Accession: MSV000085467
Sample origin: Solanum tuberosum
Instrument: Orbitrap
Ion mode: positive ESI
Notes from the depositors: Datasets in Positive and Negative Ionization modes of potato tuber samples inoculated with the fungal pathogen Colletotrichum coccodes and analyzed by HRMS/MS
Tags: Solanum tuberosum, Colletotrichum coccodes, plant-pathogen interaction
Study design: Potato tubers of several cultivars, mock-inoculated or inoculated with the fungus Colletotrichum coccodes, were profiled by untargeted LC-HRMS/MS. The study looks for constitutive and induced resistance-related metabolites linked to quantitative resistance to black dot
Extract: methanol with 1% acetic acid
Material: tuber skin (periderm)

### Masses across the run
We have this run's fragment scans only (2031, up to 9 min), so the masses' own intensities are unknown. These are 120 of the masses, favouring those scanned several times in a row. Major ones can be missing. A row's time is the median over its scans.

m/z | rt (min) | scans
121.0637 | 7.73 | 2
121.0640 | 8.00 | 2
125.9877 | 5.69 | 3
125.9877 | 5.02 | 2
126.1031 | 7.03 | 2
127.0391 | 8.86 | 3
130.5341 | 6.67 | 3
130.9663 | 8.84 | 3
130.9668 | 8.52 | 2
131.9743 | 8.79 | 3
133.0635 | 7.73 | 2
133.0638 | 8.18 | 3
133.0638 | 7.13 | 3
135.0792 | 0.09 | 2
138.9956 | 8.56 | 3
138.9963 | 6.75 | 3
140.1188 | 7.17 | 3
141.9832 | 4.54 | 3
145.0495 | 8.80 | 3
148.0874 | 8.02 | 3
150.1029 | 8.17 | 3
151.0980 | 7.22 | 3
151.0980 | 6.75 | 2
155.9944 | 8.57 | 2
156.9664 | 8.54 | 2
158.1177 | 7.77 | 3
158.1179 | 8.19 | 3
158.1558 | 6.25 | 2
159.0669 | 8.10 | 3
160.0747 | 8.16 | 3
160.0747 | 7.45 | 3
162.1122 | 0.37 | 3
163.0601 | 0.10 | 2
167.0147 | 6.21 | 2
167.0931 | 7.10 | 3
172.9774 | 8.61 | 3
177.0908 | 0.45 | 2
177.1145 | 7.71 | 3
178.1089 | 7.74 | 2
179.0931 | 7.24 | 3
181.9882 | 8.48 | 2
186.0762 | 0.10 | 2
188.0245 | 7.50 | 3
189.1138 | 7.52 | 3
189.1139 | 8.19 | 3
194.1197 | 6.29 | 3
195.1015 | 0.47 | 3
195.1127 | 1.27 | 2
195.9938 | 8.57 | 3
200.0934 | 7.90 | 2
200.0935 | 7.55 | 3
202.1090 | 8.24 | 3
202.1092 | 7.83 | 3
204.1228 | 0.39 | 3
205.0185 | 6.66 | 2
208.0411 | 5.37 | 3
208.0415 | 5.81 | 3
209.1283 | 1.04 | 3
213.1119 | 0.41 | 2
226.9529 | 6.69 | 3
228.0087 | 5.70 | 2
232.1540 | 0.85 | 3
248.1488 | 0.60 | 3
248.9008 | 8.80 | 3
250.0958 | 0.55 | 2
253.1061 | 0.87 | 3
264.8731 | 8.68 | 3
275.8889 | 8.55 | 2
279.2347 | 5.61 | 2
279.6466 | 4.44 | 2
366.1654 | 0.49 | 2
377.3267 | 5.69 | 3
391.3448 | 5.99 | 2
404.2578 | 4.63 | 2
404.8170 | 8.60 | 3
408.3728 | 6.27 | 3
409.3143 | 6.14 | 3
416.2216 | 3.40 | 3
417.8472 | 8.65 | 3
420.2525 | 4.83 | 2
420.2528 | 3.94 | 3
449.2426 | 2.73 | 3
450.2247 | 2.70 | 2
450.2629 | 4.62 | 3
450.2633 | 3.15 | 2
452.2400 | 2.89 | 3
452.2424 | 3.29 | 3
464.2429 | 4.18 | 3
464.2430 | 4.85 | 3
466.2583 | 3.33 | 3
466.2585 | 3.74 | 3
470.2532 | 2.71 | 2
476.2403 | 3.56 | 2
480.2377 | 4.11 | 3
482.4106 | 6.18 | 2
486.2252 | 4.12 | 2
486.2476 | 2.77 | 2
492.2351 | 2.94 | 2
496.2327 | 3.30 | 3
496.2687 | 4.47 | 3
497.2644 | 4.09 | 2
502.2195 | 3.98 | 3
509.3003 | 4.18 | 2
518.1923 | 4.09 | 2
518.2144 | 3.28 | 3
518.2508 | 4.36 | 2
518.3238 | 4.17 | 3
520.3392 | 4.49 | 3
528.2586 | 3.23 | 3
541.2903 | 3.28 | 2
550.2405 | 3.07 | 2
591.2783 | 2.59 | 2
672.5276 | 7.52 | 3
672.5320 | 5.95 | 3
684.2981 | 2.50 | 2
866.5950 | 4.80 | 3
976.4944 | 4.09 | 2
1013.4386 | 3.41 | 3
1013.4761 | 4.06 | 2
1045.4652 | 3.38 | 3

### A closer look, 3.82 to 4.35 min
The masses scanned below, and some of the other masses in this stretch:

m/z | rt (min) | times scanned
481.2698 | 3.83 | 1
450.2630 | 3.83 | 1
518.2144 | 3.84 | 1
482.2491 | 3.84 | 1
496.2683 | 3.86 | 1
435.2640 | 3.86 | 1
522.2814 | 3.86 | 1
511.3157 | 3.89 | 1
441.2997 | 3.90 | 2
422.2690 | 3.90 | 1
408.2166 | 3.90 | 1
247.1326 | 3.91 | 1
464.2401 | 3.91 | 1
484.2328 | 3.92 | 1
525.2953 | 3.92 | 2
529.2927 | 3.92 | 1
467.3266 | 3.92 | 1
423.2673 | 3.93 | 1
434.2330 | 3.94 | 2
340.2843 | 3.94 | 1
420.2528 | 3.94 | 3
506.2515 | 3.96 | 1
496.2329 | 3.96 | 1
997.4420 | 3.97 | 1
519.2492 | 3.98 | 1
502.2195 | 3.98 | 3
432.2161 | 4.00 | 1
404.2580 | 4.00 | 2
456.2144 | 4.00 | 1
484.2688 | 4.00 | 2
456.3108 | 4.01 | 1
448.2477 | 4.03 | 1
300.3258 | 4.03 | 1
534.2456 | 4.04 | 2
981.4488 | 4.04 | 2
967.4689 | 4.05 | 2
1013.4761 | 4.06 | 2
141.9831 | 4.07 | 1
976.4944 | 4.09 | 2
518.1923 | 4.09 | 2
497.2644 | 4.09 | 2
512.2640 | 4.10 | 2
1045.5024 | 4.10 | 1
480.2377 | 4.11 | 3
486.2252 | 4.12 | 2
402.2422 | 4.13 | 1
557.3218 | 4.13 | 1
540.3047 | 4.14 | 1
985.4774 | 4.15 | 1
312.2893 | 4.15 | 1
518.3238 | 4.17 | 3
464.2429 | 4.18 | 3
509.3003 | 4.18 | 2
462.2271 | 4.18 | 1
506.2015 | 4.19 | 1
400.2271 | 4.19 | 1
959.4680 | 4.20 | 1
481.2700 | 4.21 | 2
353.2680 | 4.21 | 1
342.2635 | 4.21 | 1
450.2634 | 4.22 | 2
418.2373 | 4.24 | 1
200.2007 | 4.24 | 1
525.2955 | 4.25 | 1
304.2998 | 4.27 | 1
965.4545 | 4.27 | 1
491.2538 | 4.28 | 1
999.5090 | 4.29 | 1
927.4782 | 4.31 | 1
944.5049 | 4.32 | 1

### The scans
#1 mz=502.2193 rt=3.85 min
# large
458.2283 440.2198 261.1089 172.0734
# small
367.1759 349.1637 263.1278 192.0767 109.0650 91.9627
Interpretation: Ion C28H33NNaO6+, likely [M+Na]+ of C28H33NO6; structure open. A better scan would help confirm this.
Peak assignments: 109.0650 C7H9O+; 172.0734 C9H11NNaO+; 263.1278 C15H19O4+; 349.1637 C17H26NaO6+; 440.2198 C27H31NNaO3+ loss of CH2O3
Ranked candidates for C28H33NO6 [M+Na]+: CC1C=COC(=O)OC23C(O)=NC(Cc4ccccc4)C2C(C)C2(C)OC2C3C=CCC(C)C1=O 0.08; CC1=C(C)C2C(Cc3ccccc3)NC(=O)C23OC(=O)OC=CC(C)C(=O)C(C)CC=CC3C1O (in silico) 0.03; other 0.89

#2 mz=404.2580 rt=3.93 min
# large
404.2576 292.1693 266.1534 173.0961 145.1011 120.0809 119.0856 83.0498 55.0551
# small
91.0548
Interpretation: Ion formula C27H34NO2+; adduct and structure open.
Peak assignments: 55.0551 C4H7+; 83.0498 C5H7O+; 91.0548 C7H7+; 119.0856 C9H11+; 120.0809 C8H10N+; 145.1011 C11H13+; 173.0961 C12H13O+; 292.1693 C20H22NO+; 404.2576 C27H34NO2+ precursor

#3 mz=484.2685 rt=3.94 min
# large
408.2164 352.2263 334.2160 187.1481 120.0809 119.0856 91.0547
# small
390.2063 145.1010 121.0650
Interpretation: Ion C28H38NO6+, likely [M+H]+ of C28H37NO6; structure open.
Peak assignments: 91.0547 C7H7+; 119.0856 C9H11+; 120.0809 C8H10N+; 121.0650 C8H9O+; 145.1010 C11H13+; 187.1481 C14H19+; 334.2160 C23H28NO+; 352.2263 C20H32O5+•; 390.2063 C25H28NO3+; 408.2164 C25H30NO4+ loss of C3H8O2

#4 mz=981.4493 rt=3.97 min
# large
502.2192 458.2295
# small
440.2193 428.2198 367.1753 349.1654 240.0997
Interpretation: Comes out with scan 1, and together they fit one molecule, C28H33NO6, as [M+Na]+ there and [2M+Na]+ here. The ion is then C56H66N2NaO12+.
Peak assignments: 349.1654 C19H25O6+; 367.1753 C19H27O7+; 428.2198 C26H31NNaO3+; 440.2193 C27H31NNaO3+; 458.2295 C27H33NNaO4+

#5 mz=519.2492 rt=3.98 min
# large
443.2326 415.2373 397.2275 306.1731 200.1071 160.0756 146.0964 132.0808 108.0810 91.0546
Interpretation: Small ions: 146.0964 C10H12N+, 132.0808 C9H10N+, 108.0810 C7H10N+, 91.0546 C7H7+. Often a marker: 91.0546 (benzyl or tropylium); isomers are possible. Tentative formulas, best first: C30H35N2O6+ 0.15.

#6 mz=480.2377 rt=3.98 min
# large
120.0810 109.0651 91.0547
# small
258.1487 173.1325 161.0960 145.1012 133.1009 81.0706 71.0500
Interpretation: Ion formula C28H34NO6+; adduct and structure open.
Peak assignments: 71.0500 C4H7O+; 81.0706 C6H9+; 91.0547 C7H7+; 109.0651 C7H9O+; 120.0810 C8H10N+; 133.1009 C10H13+; 145.1012 C11H13+; 161.0960 C11H13O+; 173.1325 C13H17+; 258.1487 C16H20NO2+
Ranked candidates: CC1CC=CC2C3OC3(C)C(C)C3C(Cc4ccccc4)NC(=O)C23OC(=O)OCCC(C)(O)C1=O as [M+H-H2O]+ 0.10; CC1C=COC(=O)OC23C(O)=NC(Cc4ccccc4)C2C(C)C2(C)OC2C3C=CCC(C)C1=O as [M+H]+ 0.07; other 0.83

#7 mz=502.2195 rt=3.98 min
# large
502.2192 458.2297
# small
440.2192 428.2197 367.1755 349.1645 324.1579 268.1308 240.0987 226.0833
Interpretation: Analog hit: Cytochalasine | CC1CC=CC2C3OC3(C)C(C)C3C(Cc4ccccc4)N=C(O)C23OC(=O)OC=CC(C)(O)C1=O | [M+Na]+ | delta -15.9949 | -O. Likely C28H33NO6, observed as [M+Na]+. Reads as one oxygen fewer (a deoxy form).
Peak assignments: 268.1308 C15H19NNaO2+; 367.1755 C20H26NNaO4+•; 428.2197 C26H31NNaO3+ loss of C2H2O3; 440.2192 C27H31NNaO3+ loss of CH2O3; 458.2297 C27H33NNaO4+ loss of CO2; 502.2192 C28H33NNaO6+ precursor

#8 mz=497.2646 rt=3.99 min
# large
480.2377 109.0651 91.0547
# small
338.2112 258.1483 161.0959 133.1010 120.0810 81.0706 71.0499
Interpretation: Ion C28H37N2O6+, likely [M+NH4]+ of C28H33NO6; structure open.
Peak assignments: 71.0499 C4H7O+; 81.0706 C6H9+; 91.0547 C7H7+; 109.0651 C7H9O+; 120.0810 C8H10N+; 133.1010 C10H13+; 161.0959 C11H13O+; 338.2112 C22H28NO2+; 480.2377 C28H34NO6+ loss of NH3
Ranked candidates for C28H33NO6 [M+NH4]+: CC1C=COC(=O)OC23C(O)=NC(Cc4ccccc4)C2C(C)C2(C)OC2C3C=CCC(C)C1=O 0.28; other 0.72

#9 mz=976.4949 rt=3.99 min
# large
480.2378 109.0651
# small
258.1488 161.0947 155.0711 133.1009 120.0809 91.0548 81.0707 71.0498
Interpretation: Appears at about the same time as scan 8, and the two masses fit one molecule, C28H33NO6, as [M+NH4]+ there and [2M+NH4]+ here. The ion is then C56H70N3O12+.
Peak assignments: 71.0498 C4H7O+; 81.0707 C6H9+; 91.0548 C7H7+; 109.0651 C7H9O+; 120.0809 C8H10N+; 133.1009 C10H13+; 155.0711 C8H11O3+; 258.1488 C16H20NO2+; 480.2378 C28H34NO6+

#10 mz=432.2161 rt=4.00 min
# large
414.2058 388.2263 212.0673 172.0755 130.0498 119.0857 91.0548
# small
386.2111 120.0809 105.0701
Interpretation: Mass differences fit H2O to 414.2058, CO2 to 388.2263, CH2O2 to 386.2111. Tentative formulas, best first: C19H34N3O6S+ 0.74. The first would be C19H33N3O6S as [M+H]+. Assuming C19H34N3O6S+: assigned ions: 414.2058 C19H32N3O5S+, 388.2263 C18H34N3O4S+, 386.2111 C18H32N3O4S+, 212.0673 C8H10N3O4+, 172.0755 C11H10NO+, 130.0498 C5H8NO3+, 120.0809 C8H10N+, 119.0857 C9H11+, 105.0701 C8H9+, 91.0548 C7H7+.

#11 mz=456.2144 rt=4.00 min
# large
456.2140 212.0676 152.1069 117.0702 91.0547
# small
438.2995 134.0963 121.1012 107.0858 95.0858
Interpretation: Ion formula C27H31NNaO4+; adduct and structure open. This ion alone may not settle the call.
Peak assignments: 91.0547 C7H7+; 95.0858 C7H11+; 107.0858 C8H11+; 117.0702 C9H9+; 121.1012 C9H13+; 134.0963 C9H12N+; 152.1069 C9H14NO+; 456.2140 C27H31NNaO4+ precursor

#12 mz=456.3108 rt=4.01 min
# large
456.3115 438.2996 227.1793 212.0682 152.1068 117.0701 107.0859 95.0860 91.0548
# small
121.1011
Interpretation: Ion formula C28H42NO4+; adduct and structure open.
Peak assignments: 91.0548 C7H7+; 95.0860 C7H11+; 107.0859 C8H11+; 117.0701 C9H9+; 121.1011 C9H13+; 152.1068 C9H14NO+; 227.1793 C17H23+; 438.2996 C28H40NO3+ loss of H2O; 456.3115 C28H42NO4+ precursor

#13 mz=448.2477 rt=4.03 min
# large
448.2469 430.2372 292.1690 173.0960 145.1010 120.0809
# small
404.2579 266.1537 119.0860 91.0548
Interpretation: Ion formula C28H34NO4+; adduct and structure open.
Peak assignments: 91.0548 C7H7+; 119.0860 C9H11+; 120.0809 C8H10N+; 145.1010 C11H13+; 173.0960 C12H13O+; 266.1537 C18H20NO+; 404.2579 C27H34NO2+ loss of CO2; 430.2372 C28H32NO3+ loss of H2O; 448.2469 C28H34NO4+ precursor

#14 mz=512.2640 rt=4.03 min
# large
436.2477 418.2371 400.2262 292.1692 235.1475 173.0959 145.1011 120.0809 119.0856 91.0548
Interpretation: Ion C29H38NO7+, likely [M+H]+ of C29H37NO7; structure open. Class: Isoindoles and derivatives.
Peak assignments: 91.0548 C7H7+; 119.0856 C9H11+; 120.0809 C8H10N+; 145.1011 C11H13+; 173.0959 C12H13O+; 292.1692 C20H22NO+; 400.2262 C24H32O5+•; 418.2371 C27H32NO3+ loss of C2H6O4; 436.2477 C27H34NO4+ loss of C2H4O3

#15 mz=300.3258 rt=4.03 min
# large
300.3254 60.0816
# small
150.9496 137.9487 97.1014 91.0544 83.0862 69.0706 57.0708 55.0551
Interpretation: Ion C19H42NO+, likely [M]+ of C19H42NO; structure open.
Peak assignments: 55.0551 C4H7+; 57.0708 C4H9+; 60.0816 C3H10N+; 69.0706 C5H9+; 83.0862 C6H11+; 97.1014 C7H13+; 300.3254 C19H42NO+ precursor

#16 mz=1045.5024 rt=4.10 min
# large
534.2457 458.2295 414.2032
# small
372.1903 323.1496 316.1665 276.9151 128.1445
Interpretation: Comes out with scan 14, and together they fit one molecule, C29H37NO7, as [M+H]+ there and [2M+Na]+ here. The ion is then C58H74N2NaO14+.
Peak assignments: 323.1496 C17H23O6+; 414.2032 C25H29NNaO3+; 458.2295 C27H33NNaO4+

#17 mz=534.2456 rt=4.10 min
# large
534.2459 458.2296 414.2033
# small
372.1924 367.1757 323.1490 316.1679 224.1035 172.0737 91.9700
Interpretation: Elutes with scan 14, and together they fit one molecule, C29H37NO7, as [M+H]+ there and [M+Na]+ here. So this ion is probably C29H37NNaO7+.
Peak assignments: 316.1679 C20H23NNaO+; 323.1490 C17H23O6+; 414.2033 C25H29NNaO3+; 458.2296 C27H33NNaO4+ loss of C2H4O3; 534.2459 C29H37NNaO7+ precursor

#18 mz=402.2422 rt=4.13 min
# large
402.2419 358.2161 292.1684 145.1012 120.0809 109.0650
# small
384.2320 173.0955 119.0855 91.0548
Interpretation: Ion formula C27H32NO2+; adduct and structure open.
Peak assignments: 91.0548 C7H7+; 109.0650 C7H9O+; 119.0855 C9H11+; 120.0809 C8H10N+; 145.1012 C11H13+; 358.2161 C25H28NO+ loss of C2H4O; 384.2320 C27H30NO+ loss of H2O; 402.2419 C27H32NO2+ precursor

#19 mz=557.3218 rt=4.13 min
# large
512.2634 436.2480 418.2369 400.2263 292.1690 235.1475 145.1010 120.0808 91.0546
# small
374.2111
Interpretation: Ion C31H45N2O7+, likely [M+NH4]+ of C31H41NO7; structure open.
Peak assignments: 91.0546 C7H7+; 120.0808 C8H10N+; 145.1010 C11H13+; 374.2111 C22H30O5+•; 400.2263 C24H32O5+•; 418.2369 C24H34O6+•; 436.2480 C27H34NO4+; 512.2634 C29H38NO7+ loss of C2H7N

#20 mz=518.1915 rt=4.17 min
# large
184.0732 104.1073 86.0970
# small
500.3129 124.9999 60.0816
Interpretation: Elutes with scan 8, and together they fit one molecule, C28H33NO6, as [M+NH4]+ there and [M+K]+ here. From this scan alone: Small ions: 104.1073 C5H14NO+, 86.0970 C5H12N+, 60.0816 C3H10N+. Often a marker: 104.1073 (choline); isomers are possible.

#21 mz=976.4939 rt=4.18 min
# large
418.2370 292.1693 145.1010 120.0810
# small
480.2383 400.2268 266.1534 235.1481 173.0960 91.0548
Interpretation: Comes out with scan 8, and the two masses fit one molecule, C28H33NO6, as [M+NH4]+ there and [2M+NH4]+ here. So this ion is probably C56H70N3O12+.
Peak assignments: 91.0548 C7H7+; 120.0810 C8H10N+; 145.1010 C11H13+; 173.0960 C12H13O+; 235.1481 C18H19+; 292.1693 C20H22NO+; 400.2268 C27H30NO2+; 418.2370 C27H32NO3+; 480.2383 C28H34NO6+

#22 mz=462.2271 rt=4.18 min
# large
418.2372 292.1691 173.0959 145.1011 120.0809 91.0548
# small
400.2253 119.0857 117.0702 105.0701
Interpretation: Ion C28H32NO5+, likely [M+H]+ of C28H31NO5; structure open.
Peak assignments: 91.0548 C7H7+; 105.0701 C8H9+; 117.0702 C9H9+; 119.0857 C9H11+; 120.0809 C8H10N+; 145.1011 C11H13+; 173.0959 C12H13O+; 292.1691 C20H22NO+; 418.2372 C27H32NO3+ loss of CO2

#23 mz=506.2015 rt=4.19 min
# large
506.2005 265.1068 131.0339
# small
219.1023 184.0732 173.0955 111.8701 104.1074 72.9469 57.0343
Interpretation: Ion C25H32NO10+, likely [M+NH4]+ of C25H28O10; structure open. Class: Benzene and substituted derivatives.
Peak assignments: 57.0343 C3H5O+; 131.0339 C5H7O4+; 219.1023 C13H15O3+; 265.1068 C14H17O5+; 506.2005 C25H32NO10+ precursor
Ranked candidates for C25H28O10 [M+NH4]+: CC(C)(c1ccc(OCC(COC=O)OC=O)cc1)c1ccc(OCC(COC=O)OC=O)cc1 (in silico) 0.21; other 0.79

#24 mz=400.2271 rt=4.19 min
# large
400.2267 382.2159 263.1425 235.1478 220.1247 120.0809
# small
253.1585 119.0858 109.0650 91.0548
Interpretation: Ion formula C27H30NO2+; adduct and structure open.
Peak assignments: 91.0548 C7H7+; 109.0650 C7H9O+; 119.0858 C9H11+; 120.0809 C8H10N+; 220.1247 C17H16+•; 235.1478 C18H19+; 253.1585 C18H21O+; 382.2159 C27H28NO+ loss of H2O; 400.2267 C27H30NO2+ precursor

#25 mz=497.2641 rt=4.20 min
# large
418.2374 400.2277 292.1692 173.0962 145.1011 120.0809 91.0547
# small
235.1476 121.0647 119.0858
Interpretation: Ion formula probably C28H37N2O6+. This ion alone may not settle the call.
Peak assignments: 91.0547 C7H7+; 119.0858 C9H11+; 120.0809 C8H10N+; 121.0647 C8H9O+; 145.1011 C11H13+; 173.0962 C12H13O+; 292.1692 C20H22NO+; 400.2277 C27H30NO2+; 418.2374 C27H32NO3+ loss of CH5NO3

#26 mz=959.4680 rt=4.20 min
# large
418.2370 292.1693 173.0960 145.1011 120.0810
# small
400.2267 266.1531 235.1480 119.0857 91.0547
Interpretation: Ion C56H67N2O12+, likely [2M+H]+ of C28H33NO6; structure open. This ion alone may not settle the call.
Peak assignments: 91.0547 C7H7+; 119.0857 C9H11+; 120.0810 C8H10N+; 145.1011 C11H13+; 173.0960 C12H13O+; 235.1480 C18H19+; 266.1531 C15H22O4+•; 292.1693 C20H22NO+; 400.2267 C27H30NO2+; 418.2370 C27H32NO3+

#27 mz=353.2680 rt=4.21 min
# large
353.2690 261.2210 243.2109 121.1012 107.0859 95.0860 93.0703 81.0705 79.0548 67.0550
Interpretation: Tentatively the lipid MG 18:3 (C21H36O4, [M+H]+).
Peak assignments: 67.0550 C5H7+; 79.0548 C6H7+; 81.0705 C6H9+; 93.0703 C7H9+; 95.0860 C7H11+; 107.0859 C8H11+; 121.1012 C9H13+; 243.2109 C18H27+; 261.2210 C18H29O+ loss of C3H8O3; 353.2690 C21H37O4+ precursor

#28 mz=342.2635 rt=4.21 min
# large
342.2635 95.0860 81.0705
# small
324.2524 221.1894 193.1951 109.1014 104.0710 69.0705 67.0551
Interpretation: Ion formula C19H36NO4+; adduct and structure open.
Peak assignments: 67.0551 C5H7+; 69.0705 C5H9+; 81.0705 C6H9+; 95.0860 C7H11+; 104.0710 C4H10NO2+; 109.1014 C8H13+; 193.1951 C14H25+; 342.2635 C19H36NO4+ precursor

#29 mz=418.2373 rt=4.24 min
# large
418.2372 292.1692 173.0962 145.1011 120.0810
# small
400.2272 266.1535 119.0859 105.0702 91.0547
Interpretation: Ion formula C27H32NO3+; adduct and structure open.
Peak assignments: 91.0547 C7H7+; 105.0702 C8H9+; 119.0859 C9H11+; 120.0810 C8H10N+; 145.1011 C11H13+; 173.0962 C12H13O+; 266.1535 C18H20NO+; 292.1692 C20H22NO+; 400.2272 C27H30NO2+ loss of H2O; 418.2372 C27H32NO3+ precursor

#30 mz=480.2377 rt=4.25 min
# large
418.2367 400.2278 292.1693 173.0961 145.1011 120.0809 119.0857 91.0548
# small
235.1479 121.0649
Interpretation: This mass peaks at the same time as that of scan 8, and together they fit one molecule, C28H33NO6, as [M+NH4]+ there and [M+H]+ here. The ion is then C28H34NO6+.
Peak assignments: 91.0548 C7H7+; 119.0857 C9H11+; 120.0809 C8H10N+; 121.0649 C8H9O+; 145.1011 C11H13+; 173.0961 C12H13O+; 235.1479 C18H19+; 292.1693 C20H22NO+; 400.2278 C27H30NO2+ loss of CH4O4
Ranked candidates for C28H33NO6 [M+H]+: CC1=CC2C=CCC(C)C(=O)C(C)(O)C=COC(=O)OC23C(=O)NC(Cc2ccccc2)C3C1C (in silico) 0.06; C=C1C(C)C2C(Cc3ccccc3)NC(=O)C23OC(=O)OCC=C(C)C(=O)C(C)CC=CC3C1O (in silico) 0.04; other 0.90

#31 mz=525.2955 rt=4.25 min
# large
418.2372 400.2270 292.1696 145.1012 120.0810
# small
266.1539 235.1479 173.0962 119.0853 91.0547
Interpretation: Ion formula probably C30H41N2O6+. A better scan would help confirm this.
Peak assignments: 91.0547 C7H7+; 119.0853 C9H11+; 120.0810 C8H10N+; 145.1012 C11H13+; 173.0962 C12H13O+; 235.1479 C18H19+; 266.1539 C18H20NO+; 292.1696 C20H22NO+; 400.2270 C27H30NO2+; 418.2372 C27H32NO3+

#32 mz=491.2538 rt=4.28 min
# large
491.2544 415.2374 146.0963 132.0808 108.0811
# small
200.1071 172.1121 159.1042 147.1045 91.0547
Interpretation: Ion formula probably C29H35N2O5+.
Peak assignments: 91.0547 C7H7+; 108.0811 C7H10N+; 132.0808 C9H10N+; 146.0963 C10H12N+; 147.1045 C10H13N+•; 159.1042 C11H13N+•; 172.1121 C12H14N+; 200.1071 C13H14NO+; 415.2374 C27H31N2O2+ loss of C2H4O3; 491.2544 C29H35N2O5+ precursor

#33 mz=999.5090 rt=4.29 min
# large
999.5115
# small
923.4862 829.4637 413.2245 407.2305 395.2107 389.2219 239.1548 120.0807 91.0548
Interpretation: Small ions: 120.0807 C8H10N+, 91.0548 C7H7+. Often a marker: 120.0807 (phenylalanine immonium), 91.0548 (benzyl or tropylium); isomers are possible.

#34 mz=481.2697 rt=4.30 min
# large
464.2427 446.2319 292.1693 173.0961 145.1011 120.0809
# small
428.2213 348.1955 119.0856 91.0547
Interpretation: Ion formula C28H37N2O5+; adduct and structure open.
Peak assignments: 91.0547 C7H7+; 119.0856 C9H11+; 120.0809 C8H10N+; 145.1011 C11H13+; 173.0961 C12H13O+; 292.1693 C20H22NO+; 348.1955 C23H26NO2+; 428.2213 C28H30NO3+ loss of 2 H2O + NH3; 446.2319 C28H32NO4+ loss of H2O + NH3; 464.2427 C28H34NO5+ loss of NH3

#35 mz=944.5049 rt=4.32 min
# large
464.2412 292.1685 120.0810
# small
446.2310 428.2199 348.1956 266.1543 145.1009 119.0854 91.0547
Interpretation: Ion C56H70N3O10+, likely [2M+NH4]+ of C28H33NO5; structure open. This ion alone may not settle the call.
Peak assignments: 91.0547 C7H7+; 119.0854 C9H11+; 120.0810 C8H10N+; 145.1009 C11H13+; 266.1543 C18H20NO+; 292.1685 C17H24O4+•; 348.1956 C23H26NO2+; 428.2199 C23H30N3O5+; 464.2412 C23H34N3O7+

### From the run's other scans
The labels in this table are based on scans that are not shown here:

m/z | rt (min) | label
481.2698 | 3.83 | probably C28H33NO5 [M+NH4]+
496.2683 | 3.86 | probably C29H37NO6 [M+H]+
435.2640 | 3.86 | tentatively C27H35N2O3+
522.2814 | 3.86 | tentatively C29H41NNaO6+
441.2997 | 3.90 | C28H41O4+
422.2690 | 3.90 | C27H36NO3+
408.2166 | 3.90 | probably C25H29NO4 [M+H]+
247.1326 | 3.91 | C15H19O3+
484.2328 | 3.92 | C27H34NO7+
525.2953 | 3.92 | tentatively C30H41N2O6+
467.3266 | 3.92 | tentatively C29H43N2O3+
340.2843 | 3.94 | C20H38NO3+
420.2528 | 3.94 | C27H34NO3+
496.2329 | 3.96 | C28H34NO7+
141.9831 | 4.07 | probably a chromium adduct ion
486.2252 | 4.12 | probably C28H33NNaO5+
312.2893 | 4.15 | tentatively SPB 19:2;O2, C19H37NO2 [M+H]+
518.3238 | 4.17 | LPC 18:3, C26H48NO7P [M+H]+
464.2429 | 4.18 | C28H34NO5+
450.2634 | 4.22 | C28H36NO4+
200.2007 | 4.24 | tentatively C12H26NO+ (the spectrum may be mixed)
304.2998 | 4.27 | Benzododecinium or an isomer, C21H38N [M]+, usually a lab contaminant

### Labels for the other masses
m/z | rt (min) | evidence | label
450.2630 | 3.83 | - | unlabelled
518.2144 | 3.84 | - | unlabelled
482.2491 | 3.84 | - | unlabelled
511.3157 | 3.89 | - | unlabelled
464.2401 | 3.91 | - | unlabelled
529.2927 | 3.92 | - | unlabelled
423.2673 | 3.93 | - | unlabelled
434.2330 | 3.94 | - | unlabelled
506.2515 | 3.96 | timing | probably [M+Na]+ of the molecule that gives 484.2688 (C28H37NO6)
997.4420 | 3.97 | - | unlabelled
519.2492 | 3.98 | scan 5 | unlabelled
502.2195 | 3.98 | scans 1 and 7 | probably C28H33NO6 [M+Na]+
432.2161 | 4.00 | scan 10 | unlabelled
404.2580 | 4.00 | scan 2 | C27H34NO2+
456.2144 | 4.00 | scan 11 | probably C27H31NNaO4+
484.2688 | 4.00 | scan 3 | probably C28H37NO6 [M+H]+
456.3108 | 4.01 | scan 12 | C28H42NO4+
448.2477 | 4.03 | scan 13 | C28H34NO4+
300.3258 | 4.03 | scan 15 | probably C19H42NO [M]+
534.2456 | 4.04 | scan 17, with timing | probably [M+Na]+ of the molecule that gives 512.2640 (C29H37NO7)
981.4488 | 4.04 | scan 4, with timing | probably [2M+Na]+ of the molecule that gives 480.2377 (C28H33NO6)
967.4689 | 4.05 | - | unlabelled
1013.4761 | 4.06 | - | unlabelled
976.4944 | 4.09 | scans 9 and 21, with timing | probably [2M+NH4]+ of the molecule that gives 480.2377 (C28H33NO6)
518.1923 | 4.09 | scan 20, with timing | probably [M+K]+ of the molecule that gives 480.2377 (C28H33NO6)
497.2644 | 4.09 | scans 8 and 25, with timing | probably [M+NH4]+ of the molecule that gives 480.2377 (C28H33NO6)
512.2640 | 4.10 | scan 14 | probably C29H37NO7 [M+H]+
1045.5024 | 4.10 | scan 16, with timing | probably [2M+Na]+ of the molecule that gives 512.2640 (C29H37NO7)
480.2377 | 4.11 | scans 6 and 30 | probably C28H33NO6 [M+H]+
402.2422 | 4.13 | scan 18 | C27H32NO2+
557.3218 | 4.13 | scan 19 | probably C31H41NO7 [M+NH4]+
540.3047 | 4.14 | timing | probably [M+Na]+ of the molecule that gives 518.3238 (LPC 18:3)
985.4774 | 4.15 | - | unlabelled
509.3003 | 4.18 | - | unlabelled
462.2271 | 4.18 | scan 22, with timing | probably [M+H-H2O]+ of the molecule that gives 480.2377 (C28H33NO6)
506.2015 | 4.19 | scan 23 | probably C25H28O10 [M+NH4]+
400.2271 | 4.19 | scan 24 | C27H30NO2+
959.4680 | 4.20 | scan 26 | probably C28H33NO6 [2M+H]+
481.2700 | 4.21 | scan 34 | C28H37N2O5+
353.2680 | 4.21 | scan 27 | tentatively MG 18:3, C21H36O4 [M+H]+
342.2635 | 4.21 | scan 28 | C19H36NO4+
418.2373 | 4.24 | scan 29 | C27H32NO3+
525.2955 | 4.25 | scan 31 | tentatively C30H41N2O6+
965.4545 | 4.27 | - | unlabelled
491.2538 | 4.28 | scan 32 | tentatively C29H35N2O5+
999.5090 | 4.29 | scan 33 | unlabelled
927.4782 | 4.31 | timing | probably [2M+H]+ of the molecule that gives 944.5049 (C28H33NO5)
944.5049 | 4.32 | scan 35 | probably C28H33NO5 [2M+NH4]+

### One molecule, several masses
- At 4.00 min, 2 masses probably come from one molecule, C28H37NO6: 484.2688 [M+H]+ and 506.2515 [M+Na]+.
- At 4.10 min, 3 masses probably come from one molecule, C29H37NO7: 512.2640 [M+H]+, 534.2456 [M+Na]+ and 1045.5024 [2M+Na]+.
- At 4.11 min, 6 masses probably come from one molecule, C28H33NO6: 480.2377 [M+H]+, 497.2644 [M+NH4]+, 518.1923 [M+K]+, 462.2271 [M+H-H2O]+, 981.4488 [2M+Na]+ and 976.4944 [2M+NH4]+.
- At 4.17 min, 2 masses probably come from one molecule, LPC 18:3 (C26H48NO7P): 518.3238 [M+H]+ and 540.3047 [M+Na]+.
- At 4.32 min, 2 masses probably come from one molecule, C28H33NO5: 944.5049 [2M+NH4]+ and 927.4782 [2M+H]+.